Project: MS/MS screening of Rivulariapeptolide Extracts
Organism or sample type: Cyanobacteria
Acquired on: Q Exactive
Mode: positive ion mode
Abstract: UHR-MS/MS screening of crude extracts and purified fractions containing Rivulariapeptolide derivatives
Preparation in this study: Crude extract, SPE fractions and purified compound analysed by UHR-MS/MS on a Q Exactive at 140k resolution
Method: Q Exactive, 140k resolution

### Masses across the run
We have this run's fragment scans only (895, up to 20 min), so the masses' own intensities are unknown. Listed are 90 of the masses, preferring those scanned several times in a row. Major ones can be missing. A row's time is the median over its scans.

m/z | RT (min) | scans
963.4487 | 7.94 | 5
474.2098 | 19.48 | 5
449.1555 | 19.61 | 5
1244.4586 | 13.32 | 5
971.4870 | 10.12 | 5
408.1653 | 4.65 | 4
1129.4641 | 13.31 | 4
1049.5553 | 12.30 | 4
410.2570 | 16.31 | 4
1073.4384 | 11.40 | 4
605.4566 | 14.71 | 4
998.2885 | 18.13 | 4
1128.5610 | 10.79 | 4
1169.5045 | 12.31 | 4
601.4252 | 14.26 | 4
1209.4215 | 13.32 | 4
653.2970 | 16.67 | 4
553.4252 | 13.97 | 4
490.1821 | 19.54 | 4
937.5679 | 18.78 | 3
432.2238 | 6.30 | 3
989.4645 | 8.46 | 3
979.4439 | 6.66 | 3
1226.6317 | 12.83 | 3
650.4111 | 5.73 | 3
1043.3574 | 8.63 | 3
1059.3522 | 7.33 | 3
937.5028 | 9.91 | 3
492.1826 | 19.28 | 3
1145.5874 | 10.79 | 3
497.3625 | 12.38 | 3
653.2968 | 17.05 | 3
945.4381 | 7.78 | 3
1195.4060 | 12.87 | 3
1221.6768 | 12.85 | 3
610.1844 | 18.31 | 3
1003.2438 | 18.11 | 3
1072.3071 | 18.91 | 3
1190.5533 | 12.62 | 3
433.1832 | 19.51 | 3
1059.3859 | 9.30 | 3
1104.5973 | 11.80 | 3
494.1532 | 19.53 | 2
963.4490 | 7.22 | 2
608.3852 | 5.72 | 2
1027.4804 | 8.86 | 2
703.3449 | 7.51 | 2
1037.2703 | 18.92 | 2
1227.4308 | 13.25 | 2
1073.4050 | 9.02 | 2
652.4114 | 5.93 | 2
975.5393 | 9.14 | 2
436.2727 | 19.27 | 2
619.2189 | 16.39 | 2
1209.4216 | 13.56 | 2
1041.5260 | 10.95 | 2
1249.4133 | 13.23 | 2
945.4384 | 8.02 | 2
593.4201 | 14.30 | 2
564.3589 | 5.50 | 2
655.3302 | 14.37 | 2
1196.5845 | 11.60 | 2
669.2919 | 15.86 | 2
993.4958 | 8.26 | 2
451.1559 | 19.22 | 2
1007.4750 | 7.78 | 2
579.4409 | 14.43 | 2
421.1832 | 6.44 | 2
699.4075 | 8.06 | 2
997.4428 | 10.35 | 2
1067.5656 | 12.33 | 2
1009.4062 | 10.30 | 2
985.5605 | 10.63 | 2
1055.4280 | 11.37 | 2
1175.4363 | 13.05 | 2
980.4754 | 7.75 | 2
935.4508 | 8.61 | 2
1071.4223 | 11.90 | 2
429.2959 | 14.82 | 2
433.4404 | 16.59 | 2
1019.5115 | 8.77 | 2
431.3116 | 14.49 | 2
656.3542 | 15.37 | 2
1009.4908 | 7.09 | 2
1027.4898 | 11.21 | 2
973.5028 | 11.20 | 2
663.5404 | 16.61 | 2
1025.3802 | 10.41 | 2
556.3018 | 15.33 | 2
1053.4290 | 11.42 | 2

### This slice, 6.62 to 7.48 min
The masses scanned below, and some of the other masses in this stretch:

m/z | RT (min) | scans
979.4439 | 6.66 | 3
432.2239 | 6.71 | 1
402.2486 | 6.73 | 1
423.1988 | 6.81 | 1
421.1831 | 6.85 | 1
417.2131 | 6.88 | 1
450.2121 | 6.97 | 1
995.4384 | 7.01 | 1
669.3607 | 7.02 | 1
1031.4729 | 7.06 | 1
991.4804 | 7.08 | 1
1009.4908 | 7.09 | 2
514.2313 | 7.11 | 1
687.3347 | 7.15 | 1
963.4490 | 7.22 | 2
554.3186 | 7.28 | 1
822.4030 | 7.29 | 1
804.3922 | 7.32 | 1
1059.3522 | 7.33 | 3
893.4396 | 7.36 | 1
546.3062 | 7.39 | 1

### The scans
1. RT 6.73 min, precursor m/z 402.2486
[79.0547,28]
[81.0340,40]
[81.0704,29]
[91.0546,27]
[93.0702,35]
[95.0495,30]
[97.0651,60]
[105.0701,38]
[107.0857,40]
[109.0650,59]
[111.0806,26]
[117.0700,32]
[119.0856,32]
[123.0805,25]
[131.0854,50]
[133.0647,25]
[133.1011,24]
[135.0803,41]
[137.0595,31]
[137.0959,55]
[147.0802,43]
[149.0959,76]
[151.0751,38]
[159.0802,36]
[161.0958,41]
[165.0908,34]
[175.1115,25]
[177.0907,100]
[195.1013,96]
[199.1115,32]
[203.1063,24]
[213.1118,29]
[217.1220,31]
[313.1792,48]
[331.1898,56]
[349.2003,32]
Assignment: C20H36NO7+; most likely C20H32O7 as [M+NH4]+. No structure assigned. Confidence 0.99.
Fragment ions:
  79.0547 = C6H7+
  81.0340 = C5H5O+
  81.0704 = C6H9+
  91.0546 = C7H7+
  93.0702 = C7H9+
  95.0495 = C6H7O+
  97.0651 = C6H9O+
  105.0701 = C8H9+
  107.0857 = C8H11+
  109.0650 = C7H9O+
  111.0806 = C7H11O+
  117.0700 = C9H9+
  119.0856 = C9H11+
  123.0805 = C8H11O+
  131.0854 = C10H11+
  133.0647 = C9H9O+
  133.1011 = C10H13+
  135.0803 = C9H11O+
  137.0595 = C8H9O2+
  137.0959 = C9H13O+
  147.0802 = C10H11O+
  149.0959 = C10H13O+
  151.0751 = C9H11O2+
  159.0802 = C11H11O+
  161.0958 = C11H13O+
  165.0908 = C10H13O2+
  175.1115 = C12H15O+
  177.0907 = C11H13O2+
  195.1013 = C11H15O3+
  199.1115 = C14H15O+
  203.1063 = C13H15O2+
  213.1118 = C11H17O4+
  217.1220 = C14H17O2+
  313.1792 = C20H25O3+
  331.1898 = C20H27O4+
  349.2003 = C20H29O5+ (2 H2O + NH3 lost)

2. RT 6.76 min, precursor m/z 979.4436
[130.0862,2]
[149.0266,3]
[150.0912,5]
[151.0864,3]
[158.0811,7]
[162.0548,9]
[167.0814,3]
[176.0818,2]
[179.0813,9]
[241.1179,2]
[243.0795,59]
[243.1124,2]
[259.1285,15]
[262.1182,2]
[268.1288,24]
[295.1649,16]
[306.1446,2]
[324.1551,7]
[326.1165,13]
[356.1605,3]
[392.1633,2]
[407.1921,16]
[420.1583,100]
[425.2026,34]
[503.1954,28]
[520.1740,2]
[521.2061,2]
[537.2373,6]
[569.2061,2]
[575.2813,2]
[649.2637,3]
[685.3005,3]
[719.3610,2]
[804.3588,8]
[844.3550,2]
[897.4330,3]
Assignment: Low-mass fragments fit 158.0811 C7H12NO3+, 150.0912 C9H12NO+. No formula scored well. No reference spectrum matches.

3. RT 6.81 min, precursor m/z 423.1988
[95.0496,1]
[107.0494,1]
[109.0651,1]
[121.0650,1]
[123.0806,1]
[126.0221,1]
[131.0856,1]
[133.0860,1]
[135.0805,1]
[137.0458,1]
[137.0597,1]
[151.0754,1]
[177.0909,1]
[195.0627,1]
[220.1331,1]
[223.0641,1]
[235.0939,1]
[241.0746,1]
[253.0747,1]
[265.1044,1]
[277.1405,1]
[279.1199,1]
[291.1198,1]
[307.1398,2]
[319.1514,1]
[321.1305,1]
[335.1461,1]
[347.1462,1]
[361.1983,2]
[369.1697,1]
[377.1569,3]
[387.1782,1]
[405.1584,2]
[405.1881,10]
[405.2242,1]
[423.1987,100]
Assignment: Tentative composition C20H32NaO8+. Confidence 0.60.
Fragment ions:
  95.0496 = C6H7O+
  107.0494 = C7H7O+
  109.0651 = C7H9O+
  121.0650 = C8H9O+
  123.0806 = C8H11O+
  131.0856 = C10H11+
  133.0860 = C6H13O3+
  135.0805 = C9H11O+
  137.0597 = C8H9O2+
  151.0754 = C9H11O2+
  177.0909 = C11H13O2+
  195.0627 = C8H12NaO4+
  235.0939 = C11H16NaO4+
  265.1044 = C12H18NaO5+
  277.1405 = C14H22NaO4+
  279.1199 = C13H20NaO5+
  291.1198 = C14H20NaO5+
  307.1398 = C13H23O8+
  319.1514 = C16H24NaO5+
  321.1305 = C15H22NaO6+
  335.1461 = C16H24NaO6+ (C4H8O2 lost)
  347.1462 = C17H24NaO6+ (C3H8O2 lost)
  361.1983 = C19H30NaO5+ (CH2O3 lost)
  377.1569 = C18H26NaO7+ (C2H6O lost)
  405.1881 = C20H30NaO7+ (H2O lost)
  423.1987 = precursor

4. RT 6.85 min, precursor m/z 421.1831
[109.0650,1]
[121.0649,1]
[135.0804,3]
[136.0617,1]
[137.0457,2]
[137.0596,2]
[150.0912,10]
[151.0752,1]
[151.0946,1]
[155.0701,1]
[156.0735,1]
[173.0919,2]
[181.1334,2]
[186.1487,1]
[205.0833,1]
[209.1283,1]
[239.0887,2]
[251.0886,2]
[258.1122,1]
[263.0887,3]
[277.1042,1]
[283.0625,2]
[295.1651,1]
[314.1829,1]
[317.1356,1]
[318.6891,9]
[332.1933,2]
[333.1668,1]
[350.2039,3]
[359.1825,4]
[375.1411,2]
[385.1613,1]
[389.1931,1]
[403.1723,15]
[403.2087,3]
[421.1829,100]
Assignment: Tentative composition C20H30NaO8+.

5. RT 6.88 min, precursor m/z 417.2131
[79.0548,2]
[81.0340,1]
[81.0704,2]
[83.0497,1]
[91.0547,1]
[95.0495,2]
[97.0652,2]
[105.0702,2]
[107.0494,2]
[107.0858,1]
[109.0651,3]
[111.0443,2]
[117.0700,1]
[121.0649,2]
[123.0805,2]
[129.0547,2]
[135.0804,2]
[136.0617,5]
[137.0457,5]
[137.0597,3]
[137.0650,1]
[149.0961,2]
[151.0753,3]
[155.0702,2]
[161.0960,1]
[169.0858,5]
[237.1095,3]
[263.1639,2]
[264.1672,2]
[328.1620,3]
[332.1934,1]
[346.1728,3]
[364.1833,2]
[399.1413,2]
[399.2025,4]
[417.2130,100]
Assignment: Mass differences fit H2O to 399.2025. Low-mass fragments fit 155.0702 C8H11O3+, 149.0961 C10H13O+, 137.0597 C8H9O2+, 137.0457 C5H5N4O+, 136.0617 C5H6N5+, 135.0804 C9H11O+, 129.0547 C6H9O3+, 123.0805 C8H11O+, 121.0649 C8H9O+, 117.0700 C9H9+, 111.0443 C6H7O2+, 109.0651 C7H9O+, 107.0858 C8H11+, 107.0494 C7H7O+, 105.0702 C8H9+, 97.0652 C6H9O+, 95.0495 C6H7O+, 91.0547 C7H7+, 83.0497 C5H7O+. Possible markers: 136.0617 (protonated adenine), 91.0547 (benzyl or tropylium). No formula scored well. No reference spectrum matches.

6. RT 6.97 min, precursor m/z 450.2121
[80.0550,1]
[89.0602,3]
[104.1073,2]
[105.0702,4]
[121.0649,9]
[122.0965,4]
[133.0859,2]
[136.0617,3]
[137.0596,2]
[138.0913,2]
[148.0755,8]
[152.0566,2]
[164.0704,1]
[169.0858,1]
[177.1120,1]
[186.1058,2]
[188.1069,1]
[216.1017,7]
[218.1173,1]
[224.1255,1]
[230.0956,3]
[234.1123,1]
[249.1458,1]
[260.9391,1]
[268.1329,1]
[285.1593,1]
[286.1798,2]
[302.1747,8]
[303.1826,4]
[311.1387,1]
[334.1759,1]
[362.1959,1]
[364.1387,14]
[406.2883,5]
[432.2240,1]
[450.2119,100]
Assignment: Low-mass fragments fit 138.0913 C8H12NO+, 136.0617 C5H6N5+, 133.0859 C6H13O3+, 122.0965 C8H12N+, 121.0649 C8H9O+, 105.0702 C8H9+, 104.1073 C5H14NO+, 89.0602 C4H9O2+. Possible markers: 136.0617 (protonated adenine), 133.0859 (polyethylene glycol unit), 89.0602 (polyethylene glycol unit). No formula scored well. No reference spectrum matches.

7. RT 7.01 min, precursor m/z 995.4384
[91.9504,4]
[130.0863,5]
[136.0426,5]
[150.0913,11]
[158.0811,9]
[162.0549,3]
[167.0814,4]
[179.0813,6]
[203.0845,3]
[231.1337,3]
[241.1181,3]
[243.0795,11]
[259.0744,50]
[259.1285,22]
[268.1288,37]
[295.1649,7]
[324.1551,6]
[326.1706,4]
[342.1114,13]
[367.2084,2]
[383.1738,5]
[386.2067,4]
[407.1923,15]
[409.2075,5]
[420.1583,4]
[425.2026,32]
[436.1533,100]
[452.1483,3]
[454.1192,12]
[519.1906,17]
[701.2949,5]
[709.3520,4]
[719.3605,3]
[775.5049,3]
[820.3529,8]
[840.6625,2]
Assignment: Low-mass fragments fit 158.0811 C7H12NO3+, 150.0913 C9H12NO+. No formula scored well. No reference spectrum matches.

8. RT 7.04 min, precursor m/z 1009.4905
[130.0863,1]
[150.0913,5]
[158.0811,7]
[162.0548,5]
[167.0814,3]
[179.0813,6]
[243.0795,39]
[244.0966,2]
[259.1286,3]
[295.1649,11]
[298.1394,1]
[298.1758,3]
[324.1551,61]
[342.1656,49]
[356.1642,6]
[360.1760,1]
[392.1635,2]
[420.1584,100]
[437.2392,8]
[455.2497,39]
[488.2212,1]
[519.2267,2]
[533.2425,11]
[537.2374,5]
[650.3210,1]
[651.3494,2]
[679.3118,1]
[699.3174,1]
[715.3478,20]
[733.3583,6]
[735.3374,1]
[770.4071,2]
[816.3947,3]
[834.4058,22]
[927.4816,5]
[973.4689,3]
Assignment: Low-mass fragments fit 158.0811 C7H12NO3+, 150.0913 C9H12NO+. No formula scored well. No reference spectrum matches.

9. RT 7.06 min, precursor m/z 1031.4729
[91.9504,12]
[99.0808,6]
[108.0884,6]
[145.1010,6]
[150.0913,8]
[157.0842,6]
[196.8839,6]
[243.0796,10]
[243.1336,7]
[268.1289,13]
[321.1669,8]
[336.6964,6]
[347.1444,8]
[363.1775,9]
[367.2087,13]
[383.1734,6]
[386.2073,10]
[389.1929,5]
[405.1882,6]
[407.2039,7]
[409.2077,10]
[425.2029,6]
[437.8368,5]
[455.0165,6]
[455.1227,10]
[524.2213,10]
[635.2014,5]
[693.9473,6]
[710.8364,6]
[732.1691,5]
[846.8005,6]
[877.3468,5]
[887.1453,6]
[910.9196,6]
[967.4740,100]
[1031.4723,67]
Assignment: Low-mass fragments fit 150.0913 C9H12NO+, 145.1010 C11H13+, 99.0808 C6H11O+. No formula scored well. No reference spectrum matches.

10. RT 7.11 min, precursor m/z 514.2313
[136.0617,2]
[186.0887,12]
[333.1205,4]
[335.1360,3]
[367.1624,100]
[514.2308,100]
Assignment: Tentative composition C28H33N3NaO5+. Confidence 0.54.
Fragment ions:
  186.0887 = C10H13NNaO+
  367.1624 = C19H24N2NaO4+
  514.2308 = precursor

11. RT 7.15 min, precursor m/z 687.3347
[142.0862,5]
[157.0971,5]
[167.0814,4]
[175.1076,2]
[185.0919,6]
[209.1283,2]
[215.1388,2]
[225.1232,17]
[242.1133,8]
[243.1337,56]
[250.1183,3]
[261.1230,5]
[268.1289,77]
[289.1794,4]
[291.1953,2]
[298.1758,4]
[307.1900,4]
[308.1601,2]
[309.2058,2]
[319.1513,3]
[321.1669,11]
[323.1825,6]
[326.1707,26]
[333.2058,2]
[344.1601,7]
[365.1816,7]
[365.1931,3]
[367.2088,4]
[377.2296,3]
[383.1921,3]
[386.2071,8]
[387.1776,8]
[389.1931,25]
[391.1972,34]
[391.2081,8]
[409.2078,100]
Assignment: Low-mass fragments fit 157.0971 C7H13N2O2+, 142.0862 C7H12NO2+. Formula candidates: C33H47N6O10+ 0.09. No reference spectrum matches.

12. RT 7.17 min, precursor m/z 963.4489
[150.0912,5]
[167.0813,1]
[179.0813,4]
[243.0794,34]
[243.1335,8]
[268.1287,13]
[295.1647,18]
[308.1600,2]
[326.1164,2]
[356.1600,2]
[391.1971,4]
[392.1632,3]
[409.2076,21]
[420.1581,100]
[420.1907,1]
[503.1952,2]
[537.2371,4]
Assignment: Tentative composition C44H67N8O14S+. Confidence 0.51.
Fragment ions:
  150.0912 = C9H12NO+
  243.1335 = C11H19N2O4+
  268.1287 = C12H18N3O4+
  295.1647 = C15H23N2O4+

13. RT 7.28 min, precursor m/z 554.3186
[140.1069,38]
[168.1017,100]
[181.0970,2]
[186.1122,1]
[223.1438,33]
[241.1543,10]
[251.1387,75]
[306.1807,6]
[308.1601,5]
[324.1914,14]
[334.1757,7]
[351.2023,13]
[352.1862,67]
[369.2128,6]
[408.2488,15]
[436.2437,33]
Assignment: Tentative composition C26H44N5O8+. Confidence 0.51.
Fragment ions:
  140.1069 = C8H14NO+
  168.1017 = C9H14NO2+
  223.1438 = C12H19N2O2+
  241.1543 = C12H21N2O3+
  251.1387 = C13H19N2O3+
  306.1807 = C16H24N3O3+
  308.1601 = C15H22N3O4+
  324.1914 = C16H26N3O4+
  334.1757 = C17H24N3O4+
  352.1862 = C17H26N3O5+
  369.2128 = C17H29N4O5+
  408.2488 = C21H34N3O5+
  436.2437 = C22H34N3O6+

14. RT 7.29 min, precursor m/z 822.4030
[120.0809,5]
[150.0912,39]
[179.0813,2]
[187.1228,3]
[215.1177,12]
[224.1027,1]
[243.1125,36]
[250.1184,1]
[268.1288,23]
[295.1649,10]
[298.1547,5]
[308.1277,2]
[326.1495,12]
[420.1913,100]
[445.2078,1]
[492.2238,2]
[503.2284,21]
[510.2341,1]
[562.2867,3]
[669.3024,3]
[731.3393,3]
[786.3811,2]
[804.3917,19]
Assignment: Mass differences fit H2O to 804.3917. Low-mass fragments fit 150.0912 C9H12NO+, 120.0809 C8H10N+. No formula scored well. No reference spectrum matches.

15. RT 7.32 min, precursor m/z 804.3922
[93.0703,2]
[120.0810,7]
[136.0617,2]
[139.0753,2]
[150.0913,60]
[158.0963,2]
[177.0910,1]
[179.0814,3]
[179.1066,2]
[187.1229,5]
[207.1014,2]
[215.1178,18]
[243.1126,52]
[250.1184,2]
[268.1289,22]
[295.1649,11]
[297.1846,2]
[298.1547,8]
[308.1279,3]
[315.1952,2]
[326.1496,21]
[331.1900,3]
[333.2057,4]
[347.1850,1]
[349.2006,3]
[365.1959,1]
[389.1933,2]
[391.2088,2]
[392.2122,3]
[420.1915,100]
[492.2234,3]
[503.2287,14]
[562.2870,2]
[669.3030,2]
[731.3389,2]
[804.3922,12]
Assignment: Low-mass fragments fit 150.0913 C9H12NO+, 120.0810 C8H10N+. No formula scored well. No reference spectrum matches.

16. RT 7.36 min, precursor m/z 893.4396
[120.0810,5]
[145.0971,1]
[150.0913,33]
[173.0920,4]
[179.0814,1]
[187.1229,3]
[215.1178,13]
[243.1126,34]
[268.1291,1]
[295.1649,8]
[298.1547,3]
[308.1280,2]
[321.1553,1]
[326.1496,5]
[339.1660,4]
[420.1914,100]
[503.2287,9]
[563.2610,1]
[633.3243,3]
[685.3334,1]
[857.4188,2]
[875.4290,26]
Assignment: Mass differences fit H2O to 875.4290. Low-mass fragments fit 150.0913 C9H12NO+, 120.0810 C8H10N+. No formula scored well. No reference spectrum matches.

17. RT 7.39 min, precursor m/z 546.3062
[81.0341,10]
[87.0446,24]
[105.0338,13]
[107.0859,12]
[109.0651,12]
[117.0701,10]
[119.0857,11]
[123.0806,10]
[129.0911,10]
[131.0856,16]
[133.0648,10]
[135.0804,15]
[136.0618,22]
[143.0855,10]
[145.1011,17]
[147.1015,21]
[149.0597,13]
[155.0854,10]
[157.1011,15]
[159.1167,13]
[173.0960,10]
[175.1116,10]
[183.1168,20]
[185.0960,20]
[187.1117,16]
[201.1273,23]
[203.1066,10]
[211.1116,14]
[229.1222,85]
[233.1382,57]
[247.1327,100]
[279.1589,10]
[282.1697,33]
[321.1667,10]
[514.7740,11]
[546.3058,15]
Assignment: Tentative composition C30H44NO8+. Confidence 0.60.
Fragment ions:
  81.0341 = C5H5O+
  87.0446 = C4H7O2+
  105.0338 = C7H5O+
  107.0859 = C8H11+
  109.0651 = C7H9O+
  117.0701 = C9H9+
  119.0857 = C9H11+
  123.0806 = C8H11O+
  129.0911 = C7H13O2+
  131.0856 = C10H11+
  133.0648 = C9H9O+
  135.0804 = C9H11O+
  143.0855 = C11H11+
  145.1011 = C11H13+
  147.1015 = C7H15O3+
  149.0597 = C9H9O2+
  155.0854 = C12H11+
  157.1011 = C12H13+
  159.1167 = C12H15+
  173.0960 = C12H13O+
  175.1116 = C12H15O+
  183.1168 = C14H15+
  185.0960 = C13H13O+
  187.1117 = C13H15O+
  201.1273 = C14H17O+
  203.1066 = C13H15O2+
  211.1116 = C15H15O+
  229.1222 = C15H17O2+
  233.1382 = C11H21O5+
  247.1327 = C15H19O3+
  279.1589 = C16H23O4+
  282.1697 = C15H24NO4+
  546.3058 = precursor

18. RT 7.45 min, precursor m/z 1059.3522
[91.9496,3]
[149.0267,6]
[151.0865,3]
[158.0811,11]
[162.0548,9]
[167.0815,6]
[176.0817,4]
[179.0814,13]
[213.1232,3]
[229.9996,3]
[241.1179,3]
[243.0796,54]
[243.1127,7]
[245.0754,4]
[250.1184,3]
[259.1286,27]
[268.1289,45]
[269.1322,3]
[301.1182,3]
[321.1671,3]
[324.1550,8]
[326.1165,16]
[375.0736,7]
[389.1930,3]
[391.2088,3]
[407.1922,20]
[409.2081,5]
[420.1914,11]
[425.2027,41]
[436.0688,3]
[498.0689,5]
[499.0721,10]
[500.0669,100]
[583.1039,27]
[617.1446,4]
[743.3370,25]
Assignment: Low-mass fragments fit 167.0815 C8H11N2O2+, 158.0811 C7H12NO3+. No formula scored well. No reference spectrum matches.

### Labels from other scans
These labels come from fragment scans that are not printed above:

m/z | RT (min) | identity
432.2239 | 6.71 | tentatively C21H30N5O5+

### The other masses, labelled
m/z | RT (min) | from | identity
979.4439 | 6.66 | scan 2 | no label
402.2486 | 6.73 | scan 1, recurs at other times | probably C20H32O7 [M+NH4]+ (perhaps background, or a peak's tail)
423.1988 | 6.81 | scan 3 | tentatively C20H32NaO8+
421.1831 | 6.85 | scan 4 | tentatively C20H30NaO8+
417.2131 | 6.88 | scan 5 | no label
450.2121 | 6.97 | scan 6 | no label
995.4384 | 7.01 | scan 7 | no label
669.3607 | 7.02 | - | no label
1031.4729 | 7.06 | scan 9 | no label
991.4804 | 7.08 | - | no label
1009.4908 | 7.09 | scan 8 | no label
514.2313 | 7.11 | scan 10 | tentatively C28H33N3NaO5+
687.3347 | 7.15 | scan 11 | no label
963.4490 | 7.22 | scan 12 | tentatively C44H67N8O14S+
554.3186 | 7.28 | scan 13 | tentatively C26H44N5O8+
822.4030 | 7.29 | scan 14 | no label
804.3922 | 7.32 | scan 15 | no label
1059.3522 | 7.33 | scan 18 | no label
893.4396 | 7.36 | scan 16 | no label
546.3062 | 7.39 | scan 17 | tentatively C30H44NO8+